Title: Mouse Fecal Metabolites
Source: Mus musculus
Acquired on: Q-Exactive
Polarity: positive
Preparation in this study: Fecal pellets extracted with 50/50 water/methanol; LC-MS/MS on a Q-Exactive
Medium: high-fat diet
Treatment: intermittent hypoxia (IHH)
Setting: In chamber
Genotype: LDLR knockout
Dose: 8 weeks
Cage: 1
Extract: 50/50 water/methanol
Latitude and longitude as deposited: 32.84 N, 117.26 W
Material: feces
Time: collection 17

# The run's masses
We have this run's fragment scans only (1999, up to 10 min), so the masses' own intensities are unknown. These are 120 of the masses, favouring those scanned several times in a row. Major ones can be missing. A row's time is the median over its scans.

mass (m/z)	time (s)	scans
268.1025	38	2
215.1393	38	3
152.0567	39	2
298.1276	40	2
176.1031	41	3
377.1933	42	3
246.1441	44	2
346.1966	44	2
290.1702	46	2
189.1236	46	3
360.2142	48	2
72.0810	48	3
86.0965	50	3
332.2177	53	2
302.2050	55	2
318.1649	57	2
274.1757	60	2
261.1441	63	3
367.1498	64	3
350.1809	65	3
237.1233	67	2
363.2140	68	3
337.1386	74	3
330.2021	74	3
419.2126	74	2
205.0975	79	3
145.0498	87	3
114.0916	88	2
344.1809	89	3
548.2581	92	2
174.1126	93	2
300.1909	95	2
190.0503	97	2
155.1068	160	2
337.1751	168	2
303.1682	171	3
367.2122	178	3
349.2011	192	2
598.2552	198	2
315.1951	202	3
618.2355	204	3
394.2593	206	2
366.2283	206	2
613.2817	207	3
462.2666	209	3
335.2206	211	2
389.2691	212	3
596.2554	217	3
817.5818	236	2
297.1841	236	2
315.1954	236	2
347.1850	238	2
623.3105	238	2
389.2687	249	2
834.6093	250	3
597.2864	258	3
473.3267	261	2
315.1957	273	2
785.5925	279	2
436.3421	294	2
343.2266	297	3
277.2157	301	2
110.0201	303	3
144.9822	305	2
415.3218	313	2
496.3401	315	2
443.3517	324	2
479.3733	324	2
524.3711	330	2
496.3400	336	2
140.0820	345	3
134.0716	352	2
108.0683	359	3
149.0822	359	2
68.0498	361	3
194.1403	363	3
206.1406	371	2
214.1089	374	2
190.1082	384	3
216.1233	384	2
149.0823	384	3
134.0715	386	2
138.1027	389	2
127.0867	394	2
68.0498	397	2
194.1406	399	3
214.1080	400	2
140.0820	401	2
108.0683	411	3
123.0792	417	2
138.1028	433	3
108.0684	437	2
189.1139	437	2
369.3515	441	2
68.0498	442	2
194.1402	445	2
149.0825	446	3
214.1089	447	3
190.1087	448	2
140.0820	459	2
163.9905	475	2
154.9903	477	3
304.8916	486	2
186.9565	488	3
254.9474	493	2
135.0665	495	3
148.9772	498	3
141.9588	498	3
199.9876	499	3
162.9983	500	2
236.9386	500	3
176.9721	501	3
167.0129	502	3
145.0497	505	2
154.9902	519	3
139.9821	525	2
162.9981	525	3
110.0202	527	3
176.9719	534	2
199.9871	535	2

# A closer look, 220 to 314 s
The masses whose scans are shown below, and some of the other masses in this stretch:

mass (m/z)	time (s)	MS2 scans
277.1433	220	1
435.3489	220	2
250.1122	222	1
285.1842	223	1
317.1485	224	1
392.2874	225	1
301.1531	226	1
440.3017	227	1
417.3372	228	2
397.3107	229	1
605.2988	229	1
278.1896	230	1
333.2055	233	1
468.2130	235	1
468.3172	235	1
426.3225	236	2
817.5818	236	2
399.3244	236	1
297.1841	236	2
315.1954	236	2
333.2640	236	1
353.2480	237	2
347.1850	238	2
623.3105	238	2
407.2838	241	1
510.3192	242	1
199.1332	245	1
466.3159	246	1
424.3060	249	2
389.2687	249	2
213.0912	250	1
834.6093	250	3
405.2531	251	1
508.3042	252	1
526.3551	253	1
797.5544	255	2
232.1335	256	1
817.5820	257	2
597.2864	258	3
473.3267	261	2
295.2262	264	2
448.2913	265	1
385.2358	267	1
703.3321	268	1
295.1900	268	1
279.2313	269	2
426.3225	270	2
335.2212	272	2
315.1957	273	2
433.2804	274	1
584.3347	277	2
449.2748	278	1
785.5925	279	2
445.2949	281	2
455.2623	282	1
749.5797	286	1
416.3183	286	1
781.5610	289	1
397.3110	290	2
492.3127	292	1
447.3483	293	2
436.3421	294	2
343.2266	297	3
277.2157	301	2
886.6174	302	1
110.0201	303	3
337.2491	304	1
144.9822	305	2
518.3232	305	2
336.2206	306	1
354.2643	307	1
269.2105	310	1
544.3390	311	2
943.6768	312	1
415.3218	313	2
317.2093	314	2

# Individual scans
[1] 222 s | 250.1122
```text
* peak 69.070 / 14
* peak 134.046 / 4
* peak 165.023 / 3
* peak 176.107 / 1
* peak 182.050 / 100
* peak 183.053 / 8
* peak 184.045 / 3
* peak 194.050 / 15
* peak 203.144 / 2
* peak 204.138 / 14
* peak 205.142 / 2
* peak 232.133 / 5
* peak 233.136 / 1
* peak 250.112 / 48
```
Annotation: Ion formula C11H16N5S+; adduct and structure open.
Peak formulas, by exact mass:
  69.070 C5H9+
  182.050 C6H8N5S+
  194.050 C7H8N5S+
  204.138 C11H16N4+•
  250.112 precursor

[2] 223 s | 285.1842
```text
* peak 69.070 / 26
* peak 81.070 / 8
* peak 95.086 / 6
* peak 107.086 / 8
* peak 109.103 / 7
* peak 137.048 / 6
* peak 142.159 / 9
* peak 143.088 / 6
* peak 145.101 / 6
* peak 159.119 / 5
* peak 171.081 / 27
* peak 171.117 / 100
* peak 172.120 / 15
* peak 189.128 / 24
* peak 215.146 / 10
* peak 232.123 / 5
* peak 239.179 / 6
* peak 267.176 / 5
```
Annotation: Ion formula C19H25O2+; adduct and structure open.
Peak formulas, by exact mass:
  69.070 C5H9+
  81.070 C6H9+
  95.086 C7H11+
  107.086 C8H11+
  145.101 C11H13+
  171.081 C12H11O+
  171.117 C13H15+
  189.128 C13H17O+
  239.179 C18H23+
  267.176 C19H23O+

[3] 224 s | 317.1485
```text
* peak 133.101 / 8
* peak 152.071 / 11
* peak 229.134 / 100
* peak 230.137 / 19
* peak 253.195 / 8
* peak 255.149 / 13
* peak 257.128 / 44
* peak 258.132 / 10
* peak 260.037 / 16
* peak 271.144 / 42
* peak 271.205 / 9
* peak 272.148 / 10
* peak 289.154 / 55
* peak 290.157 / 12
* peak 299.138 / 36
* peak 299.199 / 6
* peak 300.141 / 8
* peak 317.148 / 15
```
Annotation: Ion C17H21N2O4+, likely [M+H]+ of C17H20N2O4; structure open. Likely class: Tetrapyrroles and derivatives.
Candidates for C17H20N2O4 [M+H]+, with the chance of each:
  CCC1=C(C)C(=O)NC1=Cc1[nH]c(C=O)c(CCC(=O)O)c1C (in silico) 0.11
  CCC1=C(C)C(=Cc2[nH]c(C=O)c(CCC(=O)O)c2C)NC1=O (in silico) 0.05
  none of these 0.84
Peak formulas, by exact mass:
  133.101 C10H13+
  152.071 C8H10NO2+
  229.134 C14H17N2O+
  255.149 C16H19N2O+
  257.128 C15H17N2O2+
  271.144 C16H19N2O2+
  289.154 C16H21N2O3+
  299.138 C17H19N2O3+
  317.148 precursor

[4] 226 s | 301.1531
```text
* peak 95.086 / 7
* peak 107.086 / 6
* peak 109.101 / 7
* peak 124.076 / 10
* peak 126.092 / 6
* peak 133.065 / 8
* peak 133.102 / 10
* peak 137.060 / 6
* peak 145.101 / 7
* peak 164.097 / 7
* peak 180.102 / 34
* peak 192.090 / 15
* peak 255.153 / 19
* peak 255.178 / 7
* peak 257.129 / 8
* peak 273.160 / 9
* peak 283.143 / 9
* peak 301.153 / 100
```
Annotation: Tentative composition C17H21N2O3+. This scan alone may not settle the call.
Peak formulas, by exact mass:
  95.086 C7H11+
  107.086 C8H11+
  109.101 C8H13+
  124.076 C7H10NO+
  126.092 C7H12NO+
  133.065 C9H9O+
  133.102 C10H13+
  137.060 C8H9O2+
  145.101 C11H13+
  180.102 C10H14NO2+
  192.090 C10H12N2O2+•
  257.129 C15H17N2O2+
  273.160 C16H21N2O2+
  283.143 C17H19N2O2+
  301.153 precursor

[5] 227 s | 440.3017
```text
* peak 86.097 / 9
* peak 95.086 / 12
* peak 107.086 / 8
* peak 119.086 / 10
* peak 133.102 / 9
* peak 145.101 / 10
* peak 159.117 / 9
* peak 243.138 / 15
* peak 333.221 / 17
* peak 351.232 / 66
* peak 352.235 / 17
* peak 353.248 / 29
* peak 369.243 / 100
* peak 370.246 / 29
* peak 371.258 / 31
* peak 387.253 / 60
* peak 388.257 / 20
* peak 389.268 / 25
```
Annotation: Ion C24H42NO6+, likely [M+NH4]+ of C24H38O6; structure open. Likely class: Steroids and steroid derivatives.
Candidates for C24H38O6 [M+NH4]+, with the chance of each:
  CC(CCC(=O)O)C1CCC2C3C(=O)C(O)C4CC(O)CCC4(C)C3CC(O)C12C 0.08
  CC(CCC(=O)O)C1CCC2C3C(O)CC4CC(O)CCC4(C)C3C(O)C(=O)C12C 0.05
  none of these 0.87
Peak formulas, by exact mass:
  95.086 C7H11+
  107.086 C8H11+
  119.086 C9H11+
  133.102 C10H13+
  145.101 C11H13+
  159.117 C12H15+
  351.232 C24H31O2+
  369.243 C24H33O3+
  387.253 C24H35O4+

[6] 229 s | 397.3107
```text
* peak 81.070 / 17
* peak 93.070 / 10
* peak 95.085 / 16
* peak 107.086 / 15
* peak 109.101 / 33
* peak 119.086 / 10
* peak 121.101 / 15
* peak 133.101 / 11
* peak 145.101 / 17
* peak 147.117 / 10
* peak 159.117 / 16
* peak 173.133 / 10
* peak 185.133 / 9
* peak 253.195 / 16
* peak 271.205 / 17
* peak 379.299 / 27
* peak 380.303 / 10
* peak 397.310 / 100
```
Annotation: Ion formula C27H41O2+; adduct and structure open.
Peak formulas, by exact mass:
  81.070 C6H9+
  93.070 C7H9+
  95.085 C7H11+
  107.086 C8H11+
  109.101 C8H13+
  119.086 C9H11+
  121.101 C9H13+
  133.101 C10H13+
  145.101 C11H13+
  147.117 C11H15+
  159.117 C12H15+
  173.133 C13H17+
  185.133 C14H17+
  253.195 C19H25+
  271.205 C19H27O+
  379.299 C27H39O+
  397.310 precursor

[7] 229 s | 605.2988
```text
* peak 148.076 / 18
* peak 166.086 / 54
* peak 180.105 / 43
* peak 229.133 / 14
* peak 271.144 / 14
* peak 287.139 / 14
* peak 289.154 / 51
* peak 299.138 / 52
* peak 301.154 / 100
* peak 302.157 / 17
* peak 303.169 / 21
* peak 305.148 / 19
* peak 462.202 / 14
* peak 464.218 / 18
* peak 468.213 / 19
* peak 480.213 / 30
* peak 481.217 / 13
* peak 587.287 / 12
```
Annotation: Ion C33H41N4O7+, likely [M+H]+ of C33H40N4O7; structure open.
Peak formulas, by exact mass:
  148.076 C9H10NO+
  166.086 C9H12NO2+
  229.133 C14H17N2O+
  271.144 C16H19N2O2+
  287.139 C16H19N2O3+
  289.154 C16H21N2O3+
  299.138 C17H19N2O3+
  301.154 C17H21N2O3+
  303.169 C17H23N2O3+
  305.148 C16H21N2O4+
  462.202 C26H28N3O5+
  464.218 C26H30N3O5+
  468.213 C25H30N3O6+
  480.213 C26H30N3O6+
  587.287 C33H39N4O6+

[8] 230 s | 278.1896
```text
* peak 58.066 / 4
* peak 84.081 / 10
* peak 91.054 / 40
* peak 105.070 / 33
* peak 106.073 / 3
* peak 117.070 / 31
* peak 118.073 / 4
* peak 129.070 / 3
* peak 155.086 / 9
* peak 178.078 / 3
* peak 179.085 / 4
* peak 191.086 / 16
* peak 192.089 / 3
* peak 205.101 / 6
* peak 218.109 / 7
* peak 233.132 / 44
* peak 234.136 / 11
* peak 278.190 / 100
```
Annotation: [M+H]+ of Amitriptyline (C20H23N); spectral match. CN(C)CCC=C1c2ccccc2CCc2ccccc21.
Peak formulas, by exact mass:
  58.066 C3H8N+ dimethyliminium
  84.081 C5H10N+
  91.054 C7H7+ benzyl/tropylium
  105.070 C8H9+
  117.070 C9H9+
  129.070 C10H9+
  155.086 C12H11+
  179.085 C14H11+
  191.086 C15H11+
  205.101 C16H13+ (*C=C1c2ccccc2CCc2ccccc21)
  218.109 C17H14+•
  233.132 C18H17+
  278.190 precursor

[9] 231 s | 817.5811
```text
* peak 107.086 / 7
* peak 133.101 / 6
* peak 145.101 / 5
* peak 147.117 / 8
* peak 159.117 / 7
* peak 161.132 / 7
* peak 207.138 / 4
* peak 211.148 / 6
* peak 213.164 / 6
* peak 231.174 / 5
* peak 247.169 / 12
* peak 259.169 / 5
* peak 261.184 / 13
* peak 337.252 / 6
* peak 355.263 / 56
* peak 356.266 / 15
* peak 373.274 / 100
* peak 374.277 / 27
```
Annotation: Ion formula C48H81O10+; adduct and structure open. Likely class: Steroids and steroid derivatives.
Peak formulas, by exact mass:
  107.086 C8H11+
  133.101 C10H13+
  145.101 C11H13+
  147.117 C11H15+
  159.117 C12H15+
  161.132 C12H17+
  207.138 C13H19O2+
  211.148 C16H19+
  213.164 C16H21+
  231.174 C16H23O+
  247.169 C16H23O2+
  259.169 C17H23O2+
  261.184 C17H25O2+
  337.252 C24H33O+
  355.263 C24H35O2+
  373.274 C24H37O3+

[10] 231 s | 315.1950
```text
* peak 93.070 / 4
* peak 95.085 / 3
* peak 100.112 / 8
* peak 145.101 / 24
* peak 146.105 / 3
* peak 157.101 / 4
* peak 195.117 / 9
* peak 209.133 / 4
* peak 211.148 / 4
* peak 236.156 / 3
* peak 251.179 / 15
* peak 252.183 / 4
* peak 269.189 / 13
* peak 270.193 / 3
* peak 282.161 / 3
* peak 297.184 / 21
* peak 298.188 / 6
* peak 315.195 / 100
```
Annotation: Ion formula C20H27O3+; adduct and structure open. Likely class: Prenol lipids.
Candidates, with the chance of each:
  CC(C)(O)c1ccc2c(c1)C(O)CC1C(C)(C(=O)O)CCCC21C as [M+H-H2O]+ 0.27
  15-Hydroxy-6-en-dehydroabietic acid, CC(C)(O)c1ccc2c(c1)C=CC1C(C)(C(=O)O)CCCC21C as [M+H]+ 0.04
  CC(C)(O)c1ccc2c(c1)CCC1C(C)(C(=O)O)CCC(O)C21C as [M+H-H2O]+ 0.03
  none of these 0.66
Peak formulas, by exact mass:
  93.070 C7H9+
  95.085 C7H11+
  145.101 C11H13+
  157.101 C12H13+
  195.117 C15H15+
  209.133 C16H17+
  211.148 C16H19+
  236.156 C18H20+•
  251.179 C19H23+
  269.189 C19H25O+
  282.161 C19H22O2+•
  297.184 C20H25O2+
  315.195 precursor

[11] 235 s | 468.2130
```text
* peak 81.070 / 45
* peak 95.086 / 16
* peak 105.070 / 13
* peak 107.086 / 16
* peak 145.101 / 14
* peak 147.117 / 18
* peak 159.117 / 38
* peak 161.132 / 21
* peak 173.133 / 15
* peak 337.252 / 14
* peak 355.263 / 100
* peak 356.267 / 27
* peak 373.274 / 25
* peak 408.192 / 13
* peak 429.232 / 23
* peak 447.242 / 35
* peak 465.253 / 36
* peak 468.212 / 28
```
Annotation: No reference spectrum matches. No confident formula. Losses from the precursor: C2H4O2 to 408.192. Small ions: 173.133 C13H17+, 161.132 C12H17+, 159.117 C12H15+, 147.117 C11H15+, 145.101 C11H13+, 107.086 C8H11+, 105.070 C8H9+, 95.086 C7H11+, 81.070 C6H9+.

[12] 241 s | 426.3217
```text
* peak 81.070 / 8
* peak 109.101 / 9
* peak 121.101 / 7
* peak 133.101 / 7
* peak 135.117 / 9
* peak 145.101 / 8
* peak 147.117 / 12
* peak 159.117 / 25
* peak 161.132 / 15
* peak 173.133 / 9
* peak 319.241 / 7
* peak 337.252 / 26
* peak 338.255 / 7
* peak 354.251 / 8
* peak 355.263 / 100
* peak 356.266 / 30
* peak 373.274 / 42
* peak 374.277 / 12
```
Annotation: C24H40O5, [M+NH4]+: cholic acid or an isomer (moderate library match). CC(CCC(=O)O)C1CCC2C3C(O)CC4CC(O)CCC4(C)C3CC(O)C12C. Compound class: Lipids and lipid-like molecules > Steroids and steroid derivatives.
Peak formulas, by exact mass:
  81.070 C6H9+
  109.101 C8H13+
  121.101 C9H13+
  133.101 C10H13+
  135.117 C10H15+
  145.101 C11H13+
  147.117 C11H15+
  159.117 C12H15+
  161.132 C12H17+
  173.133 C13H17+
  337.252 C24H33O+
  355.263 C24H35O2+
  373.274 C24H37O3+

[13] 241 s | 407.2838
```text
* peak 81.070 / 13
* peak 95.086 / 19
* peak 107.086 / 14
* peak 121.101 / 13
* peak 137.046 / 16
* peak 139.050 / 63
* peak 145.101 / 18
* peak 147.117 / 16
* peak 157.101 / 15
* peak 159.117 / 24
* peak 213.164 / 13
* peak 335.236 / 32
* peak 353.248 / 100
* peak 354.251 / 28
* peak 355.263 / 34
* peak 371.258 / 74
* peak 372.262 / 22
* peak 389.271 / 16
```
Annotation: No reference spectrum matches. No confident formula. Small ions: 159.117 C12H15+, 157.101 C12H13+, 147.117 C11H15+, 145.101 C11H13+, 121.101 C9H13+, 107.086 C8H11+, 95.086 C7H11+, 81.070 C6H9+.

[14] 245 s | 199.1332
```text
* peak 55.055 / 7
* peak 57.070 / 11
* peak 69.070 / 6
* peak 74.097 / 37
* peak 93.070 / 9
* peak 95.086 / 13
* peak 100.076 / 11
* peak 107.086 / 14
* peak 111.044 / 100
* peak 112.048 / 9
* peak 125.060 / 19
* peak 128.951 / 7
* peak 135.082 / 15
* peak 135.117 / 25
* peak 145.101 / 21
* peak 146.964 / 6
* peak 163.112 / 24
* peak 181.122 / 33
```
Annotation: Ion C11H19O3+, likely [M+H]+ of C11H18O3; structure open.
Peak formulas, by exact mass:
  55.055 C4H7+
  57.070 C4H9+
  69.070 C5H9+
  93.070 C7H9+
  95.086 C7H11+
  107.086 C8H11+
  111.044 C6H7O2+
  125.060 C7H9O2+
  135.117 C10H15+
  145.101 C11H13+
  163.112 C11H15O+
  181.122 C11H17O2+

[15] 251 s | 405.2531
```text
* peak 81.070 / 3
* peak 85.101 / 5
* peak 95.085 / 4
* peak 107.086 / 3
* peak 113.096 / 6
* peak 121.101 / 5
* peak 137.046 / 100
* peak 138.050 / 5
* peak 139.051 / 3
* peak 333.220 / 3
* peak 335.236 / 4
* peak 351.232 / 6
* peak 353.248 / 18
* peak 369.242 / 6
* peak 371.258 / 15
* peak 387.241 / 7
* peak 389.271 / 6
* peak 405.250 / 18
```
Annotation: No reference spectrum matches. Formula candidates: C18H37N4O4S+ 0.29. Small ions: 85.101 C6H13+.

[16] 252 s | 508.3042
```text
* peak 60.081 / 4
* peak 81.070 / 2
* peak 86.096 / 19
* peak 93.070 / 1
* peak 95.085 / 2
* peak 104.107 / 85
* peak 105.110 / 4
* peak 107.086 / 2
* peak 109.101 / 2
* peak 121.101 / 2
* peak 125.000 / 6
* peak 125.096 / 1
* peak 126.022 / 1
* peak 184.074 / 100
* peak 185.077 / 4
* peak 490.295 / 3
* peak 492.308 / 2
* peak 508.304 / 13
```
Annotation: Ion formula C24H47NO8P+; adduct and structure open. Likely class: Glycerophospholipids.
Peak formulas, by exact mass:
  60.081 C3H10N+
  86.096 C5H12N+
  104.107 C5H14NO+
  125.000 C2H6O4P+
  184.074 C5H15NO4P+
  508.304 precursor

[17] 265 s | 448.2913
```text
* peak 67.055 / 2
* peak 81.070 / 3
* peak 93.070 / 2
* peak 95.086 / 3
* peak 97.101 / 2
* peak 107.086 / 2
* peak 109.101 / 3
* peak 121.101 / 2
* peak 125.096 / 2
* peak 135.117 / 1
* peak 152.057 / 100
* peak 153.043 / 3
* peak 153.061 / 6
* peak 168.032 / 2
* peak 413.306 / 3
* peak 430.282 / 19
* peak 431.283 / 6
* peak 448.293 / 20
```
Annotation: Ion C23H38N5O4+, likely [M+H]+ of C23H37N5O4; structure open.
Candidates for C23H37N5O4 [M+H]+, with the chance of each:
  O=C(O)CCCCCCCCCCCCCCCCC(=O)Nc1nc2[nH]cnc2c(=O)[nH]1 (in silico) 0.18
  none of these 0.82
Peak formulas, by exact mass:
  152.057 C5H6N5O+
  430.282 C23H36N5O3+
  448.293 precursor

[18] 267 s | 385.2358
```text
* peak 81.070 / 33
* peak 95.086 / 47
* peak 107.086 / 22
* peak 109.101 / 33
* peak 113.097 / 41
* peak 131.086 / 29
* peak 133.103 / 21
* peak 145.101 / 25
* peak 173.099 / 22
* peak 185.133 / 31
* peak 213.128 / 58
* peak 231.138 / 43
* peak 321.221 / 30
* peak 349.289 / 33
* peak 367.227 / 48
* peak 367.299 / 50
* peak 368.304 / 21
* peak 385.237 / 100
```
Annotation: Ion formula C24H33O4+; adduct and structure open.
Peak formulas, by exact mass:
  81.070 C6H9+
  95.086 C7H11+
  107.086 C8H11+
  109.101 C8H13+
  131.086 C10H11+
  145.101 C11H13+
  185.133 C14H17+
  213.128 C15H17O+
  231.138 C15H19O2+
  321.221 C23H29O+
  367.227 C24H31O3+
  385.237 precursor

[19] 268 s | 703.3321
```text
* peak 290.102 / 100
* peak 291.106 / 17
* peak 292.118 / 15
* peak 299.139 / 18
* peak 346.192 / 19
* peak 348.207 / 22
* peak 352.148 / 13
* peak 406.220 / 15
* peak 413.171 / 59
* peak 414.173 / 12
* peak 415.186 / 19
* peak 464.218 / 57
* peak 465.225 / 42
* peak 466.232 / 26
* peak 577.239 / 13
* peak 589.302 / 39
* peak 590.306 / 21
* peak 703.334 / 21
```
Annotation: Ion C31H52N4O12P+; neutral C31H51N4O12P, RDBE 9; structure open.
Peak formulas, by exact mass:
  466.232 C19H37N3O8P+
  589.302 C26H46N4O9P+
  703.334 precursor

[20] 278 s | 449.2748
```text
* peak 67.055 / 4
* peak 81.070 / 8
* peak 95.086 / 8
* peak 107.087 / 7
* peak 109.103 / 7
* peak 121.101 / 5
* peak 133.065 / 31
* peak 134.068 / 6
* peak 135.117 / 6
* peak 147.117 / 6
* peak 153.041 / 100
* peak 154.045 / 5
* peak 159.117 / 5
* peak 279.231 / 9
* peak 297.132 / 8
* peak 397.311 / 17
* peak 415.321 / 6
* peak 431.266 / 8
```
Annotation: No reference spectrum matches. Formula candidates: C23H37N4O5+ 0.10. Small ions: 159.117 C12H15+, 147.117 C11H15+, 135.117 C10H15+, 121.101 C9H13+, 95.086 C7H11+, 81.070 C6H9+.

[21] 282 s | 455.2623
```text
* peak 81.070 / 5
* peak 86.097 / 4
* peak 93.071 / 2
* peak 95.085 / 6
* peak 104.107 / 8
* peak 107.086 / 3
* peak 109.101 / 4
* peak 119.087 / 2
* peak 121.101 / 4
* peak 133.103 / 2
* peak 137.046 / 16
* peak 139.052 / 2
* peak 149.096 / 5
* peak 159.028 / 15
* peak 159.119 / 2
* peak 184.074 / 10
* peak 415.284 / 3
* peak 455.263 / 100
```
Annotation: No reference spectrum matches. No confident formula. Small ions: 121.101 C9H13+, 109.101 C8H13+, 107.086 C8H11+, 104.107 C5H14NO+, 95.085 C7H11+, 93.071 C7H9+, 86.097 C5H12N+, 81.070 C6H9+.

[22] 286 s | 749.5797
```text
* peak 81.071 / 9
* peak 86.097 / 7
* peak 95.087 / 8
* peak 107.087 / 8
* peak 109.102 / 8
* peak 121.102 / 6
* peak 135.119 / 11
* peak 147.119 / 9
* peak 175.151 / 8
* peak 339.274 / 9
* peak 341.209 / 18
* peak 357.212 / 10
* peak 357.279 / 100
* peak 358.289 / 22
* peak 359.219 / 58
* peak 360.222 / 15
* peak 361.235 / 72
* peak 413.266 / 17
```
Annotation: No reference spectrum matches. No confident formula. Small ions: 121.102 C9H13+, 109.102 C8H13+, 107.087 C8H11+, 95.087 C7H11+, 86.097 C5H12N+, 81.071 C6H9+.

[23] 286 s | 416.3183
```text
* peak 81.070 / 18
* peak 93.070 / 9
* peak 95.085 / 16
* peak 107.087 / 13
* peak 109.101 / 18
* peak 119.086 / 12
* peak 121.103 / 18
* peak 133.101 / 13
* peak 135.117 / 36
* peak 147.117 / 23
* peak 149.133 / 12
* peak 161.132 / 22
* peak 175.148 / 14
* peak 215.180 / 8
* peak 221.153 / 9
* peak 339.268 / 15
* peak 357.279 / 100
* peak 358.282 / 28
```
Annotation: Ion formula C26H42NO3+; adduct and structure open. Likely class: Steroids and steroid derivatives.
Peak formulas, by exact mass:
  81.070 C6H9+
  93.070 C7H9+
  95.085 C7H11+
  109.101 C8H13+
  119.086 C9H11+
  133.101 C10H13+
  135.117 C10H15+
  147.117 C11H15+
  149.133 C11H17+
  161.132 C12H17+
  175.148 C13H19+
  215.180 C16H23+
  221.153 C14H21O2+
  339.268 C24H35O+
  357.279 C24H37O2+

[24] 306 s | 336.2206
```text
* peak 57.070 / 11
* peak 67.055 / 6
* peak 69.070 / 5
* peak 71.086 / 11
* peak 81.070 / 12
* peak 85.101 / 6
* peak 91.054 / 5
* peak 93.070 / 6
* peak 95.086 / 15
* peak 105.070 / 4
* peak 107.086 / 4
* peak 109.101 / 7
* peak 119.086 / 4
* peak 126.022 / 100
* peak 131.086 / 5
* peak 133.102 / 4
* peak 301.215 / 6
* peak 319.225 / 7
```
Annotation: Ion C16H34NO4S+, likely [M+H]+ of C16H33NO4S; structure open.
Candidates for C16H33NO4S [M+H]+, with the chance of each:
  N-tetradecanoyl-taurine, CCCCCCCCCCCCCC(=O)NCCS(=O)(=O)O 0.49
  none of these 0.51
Peak formulas, by exact mass:
  57.070 C4H9+
  67.055 C5H7+
  69.070 C5H9+
  71.086 C5H11+
  81.070 C6H9+
  85.101 C6H13+
  91.054 C7H7+
  93.070 C7H9+
  95.086 C7H11+
  105.070 C8H9+
  107.086 C8H11+
  109.101 C8H13+
  119.086 C9H11+
  126.022 C2H8NO3S+
  131.086 C10H11+

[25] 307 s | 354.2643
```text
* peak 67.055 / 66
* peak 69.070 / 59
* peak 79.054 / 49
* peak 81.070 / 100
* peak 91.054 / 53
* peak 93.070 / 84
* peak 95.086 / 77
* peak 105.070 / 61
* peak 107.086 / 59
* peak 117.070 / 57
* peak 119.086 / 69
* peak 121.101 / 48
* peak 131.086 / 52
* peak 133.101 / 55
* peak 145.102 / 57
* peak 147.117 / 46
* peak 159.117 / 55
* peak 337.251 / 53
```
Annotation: Ion C20H36NO4+, likely [M+NH4]+ of C20H32O4; structure open.
Peak formulas, by exact mass:
  67.055 C5H7+
  69.070 C5H9+
  79.054 C6H7+
  81.070 C6H9+
  91.054 C7H7+
  93.070 C7H9+
  95.086 C7H11+
  105.070 C8H9+
  107.086 C8H11+
  117.070 C9H9+
  119.086 C9H11+
  121.101 C9H13+
  131.086 C10H11+
  133.101 C10H13+
  145.102 C11H13+
  147.117 C11H15+
  159.117 C12H15+

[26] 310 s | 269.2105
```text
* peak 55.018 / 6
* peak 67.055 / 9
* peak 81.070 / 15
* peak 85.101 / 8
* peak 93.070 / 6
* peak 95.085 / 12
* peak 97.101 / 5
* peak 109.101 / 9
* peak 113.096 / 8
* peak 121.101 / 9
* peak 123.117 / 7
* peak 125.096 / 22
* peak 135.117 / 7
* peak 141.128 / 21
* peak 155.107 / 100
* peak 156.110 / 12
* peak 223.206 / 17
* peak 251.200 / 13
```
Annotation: Ion formula C16H29O3+; adduct and structure open.
Peak formulas, by exact mass:
  55.018 C3H3O+
  67.055 C5H7+
  81.070 C6H9+
  85.101 C6H13+
  93.070 C7H9+
  95.085 C7H11+
  97.101 C7H13+
  109.101 C8H13+
  113.096 C7H13O+
  121.101 C9H13+
  123.117 C9H15+
  125.096 C8H13O+
  135.117 C10H15+
  141.128 C9H17O+
  155.107 C9H15O2+
  223.206 C15H27O+
  251.200 C16H27O2+

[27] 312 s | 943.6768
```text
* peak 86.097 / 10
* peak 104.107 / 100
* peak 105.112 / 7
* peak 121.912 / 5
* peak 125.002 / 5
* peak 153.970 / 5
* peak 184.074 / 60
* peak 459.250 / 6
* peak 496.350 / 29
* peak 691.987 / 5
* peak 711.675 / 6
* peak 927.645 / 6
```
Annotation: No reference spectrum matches. No confident formula. Small ions: 104.107 C5H14NO+, 86.097 C5H12N+.

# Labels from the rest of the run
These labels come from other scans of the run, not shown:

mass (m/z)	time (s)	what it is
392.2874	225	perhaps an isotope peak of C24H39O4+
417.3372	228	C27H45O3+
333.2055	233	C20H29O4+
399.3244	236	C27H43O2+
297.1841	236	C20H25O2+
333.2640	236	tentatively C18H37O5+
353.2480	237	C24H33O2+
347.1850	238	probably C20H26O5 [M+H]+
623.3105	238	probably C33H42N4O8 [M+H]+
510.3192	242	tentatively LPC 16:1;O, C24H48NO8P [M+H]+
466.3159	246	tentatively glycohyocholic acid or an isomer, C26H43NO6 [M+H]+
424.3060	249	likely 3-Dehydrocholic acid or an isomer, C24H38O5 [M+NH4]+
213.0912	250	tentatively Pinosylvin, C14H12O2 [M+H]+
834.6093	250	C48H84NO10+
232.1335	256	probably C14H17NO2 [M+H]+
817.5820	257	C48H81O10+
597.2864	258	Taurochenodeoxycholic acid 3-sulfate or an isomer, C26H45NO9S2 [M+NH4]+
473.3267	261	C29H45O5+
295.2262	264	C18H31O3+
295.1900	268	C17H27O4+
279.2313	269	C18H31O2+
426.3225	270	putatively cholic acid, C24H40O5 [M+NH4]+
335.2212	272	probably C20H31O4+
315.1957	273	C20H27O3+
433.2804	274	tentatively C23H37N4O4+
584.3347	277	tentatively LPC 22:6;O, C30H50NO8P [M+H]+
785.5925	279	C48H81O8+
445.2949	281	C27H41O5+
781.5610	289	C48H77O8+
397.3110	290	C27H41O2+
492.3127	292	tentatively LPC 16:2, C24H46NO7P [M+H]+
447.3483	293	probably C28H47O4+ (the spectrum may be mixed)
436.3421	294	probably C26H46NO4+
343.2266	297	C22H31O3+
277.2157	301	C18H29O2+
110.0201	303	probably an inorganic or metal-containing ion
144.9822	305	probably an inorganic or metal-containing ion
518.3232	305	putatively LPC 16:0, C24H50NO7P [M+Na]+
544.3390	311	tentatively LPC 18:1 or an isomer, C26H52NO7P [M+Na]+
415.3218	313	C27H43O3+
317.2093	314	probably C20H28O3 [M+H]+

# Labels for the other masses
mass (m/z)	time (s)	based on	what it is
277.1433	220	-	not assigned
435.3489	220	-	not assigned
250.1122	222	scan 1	C11H16N5S+
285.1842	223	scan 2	C19H25O2+
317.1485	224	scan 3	probably C17H20N2O4 [M+H]+
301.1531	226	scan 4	tentatively C17H21N2O3+
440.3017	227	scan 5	probably C24H38O6 [M+NH4]+
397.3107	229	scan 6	C27H41O2+
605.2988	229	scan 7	probably C33H40N4O7 [M+H]+
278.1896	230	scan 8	putatively Amitriptyline, C20H23N [M+H]+
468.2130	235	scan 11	not assigned
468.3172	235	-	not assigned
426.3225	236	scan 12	tentatively cholic acid or an isomer, C24H40O5 [M+NH4]+
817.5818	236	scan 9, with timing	probably [2M+H]+ of the molecule that gives 426.3225 (tentatively cholic acid or an isomer)
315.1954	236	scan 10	C20H27O3+
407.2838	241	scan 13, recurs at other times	not assigned (perhaps background, or a peak's tail)
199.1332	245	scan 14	probably C11H18O3 [M+H]+
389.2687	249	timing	probably [M+H-H2O]+ of the molecule that gives 424.3060 (likely 3-Dehydrocholic acid or an isomer)
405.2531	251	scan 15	not assigned
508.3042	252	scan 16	C24H47NO8P+
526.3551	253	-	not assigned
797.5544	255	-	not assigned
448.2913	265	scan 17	probably C23H37N5O4 [M+H]+
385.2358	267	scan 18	C24H33O4+
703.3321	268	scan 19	C31H52N4O12P+
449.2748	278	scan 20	not assigned
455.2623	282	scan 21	not assigned
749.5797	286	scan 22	not assigned
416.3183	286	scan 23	C26H42NO3+
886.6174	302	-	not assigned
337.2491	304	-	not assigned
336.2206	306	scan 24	probably C16H33NO4S [M+H]+
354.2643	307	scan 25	probably C20H32O4 [M+NH4]+
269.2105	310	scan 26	C16H29O3+
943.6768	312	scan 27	not assigned

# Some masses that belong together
- At 236 s, 2 masses probably come from one molecule, tentatively cholic acid or an isomer (C24H40O5): 426.3225 [M+NH4]+ and 817.5818 [2M+H]+.
- At 249 s, 2 masses probably come from one molecule, likely 3-Dehydrocholic acid or an isomer (C24H38O5): 424.3060 [M+NH4]+ and 389.2687 [M+H-H2O]+.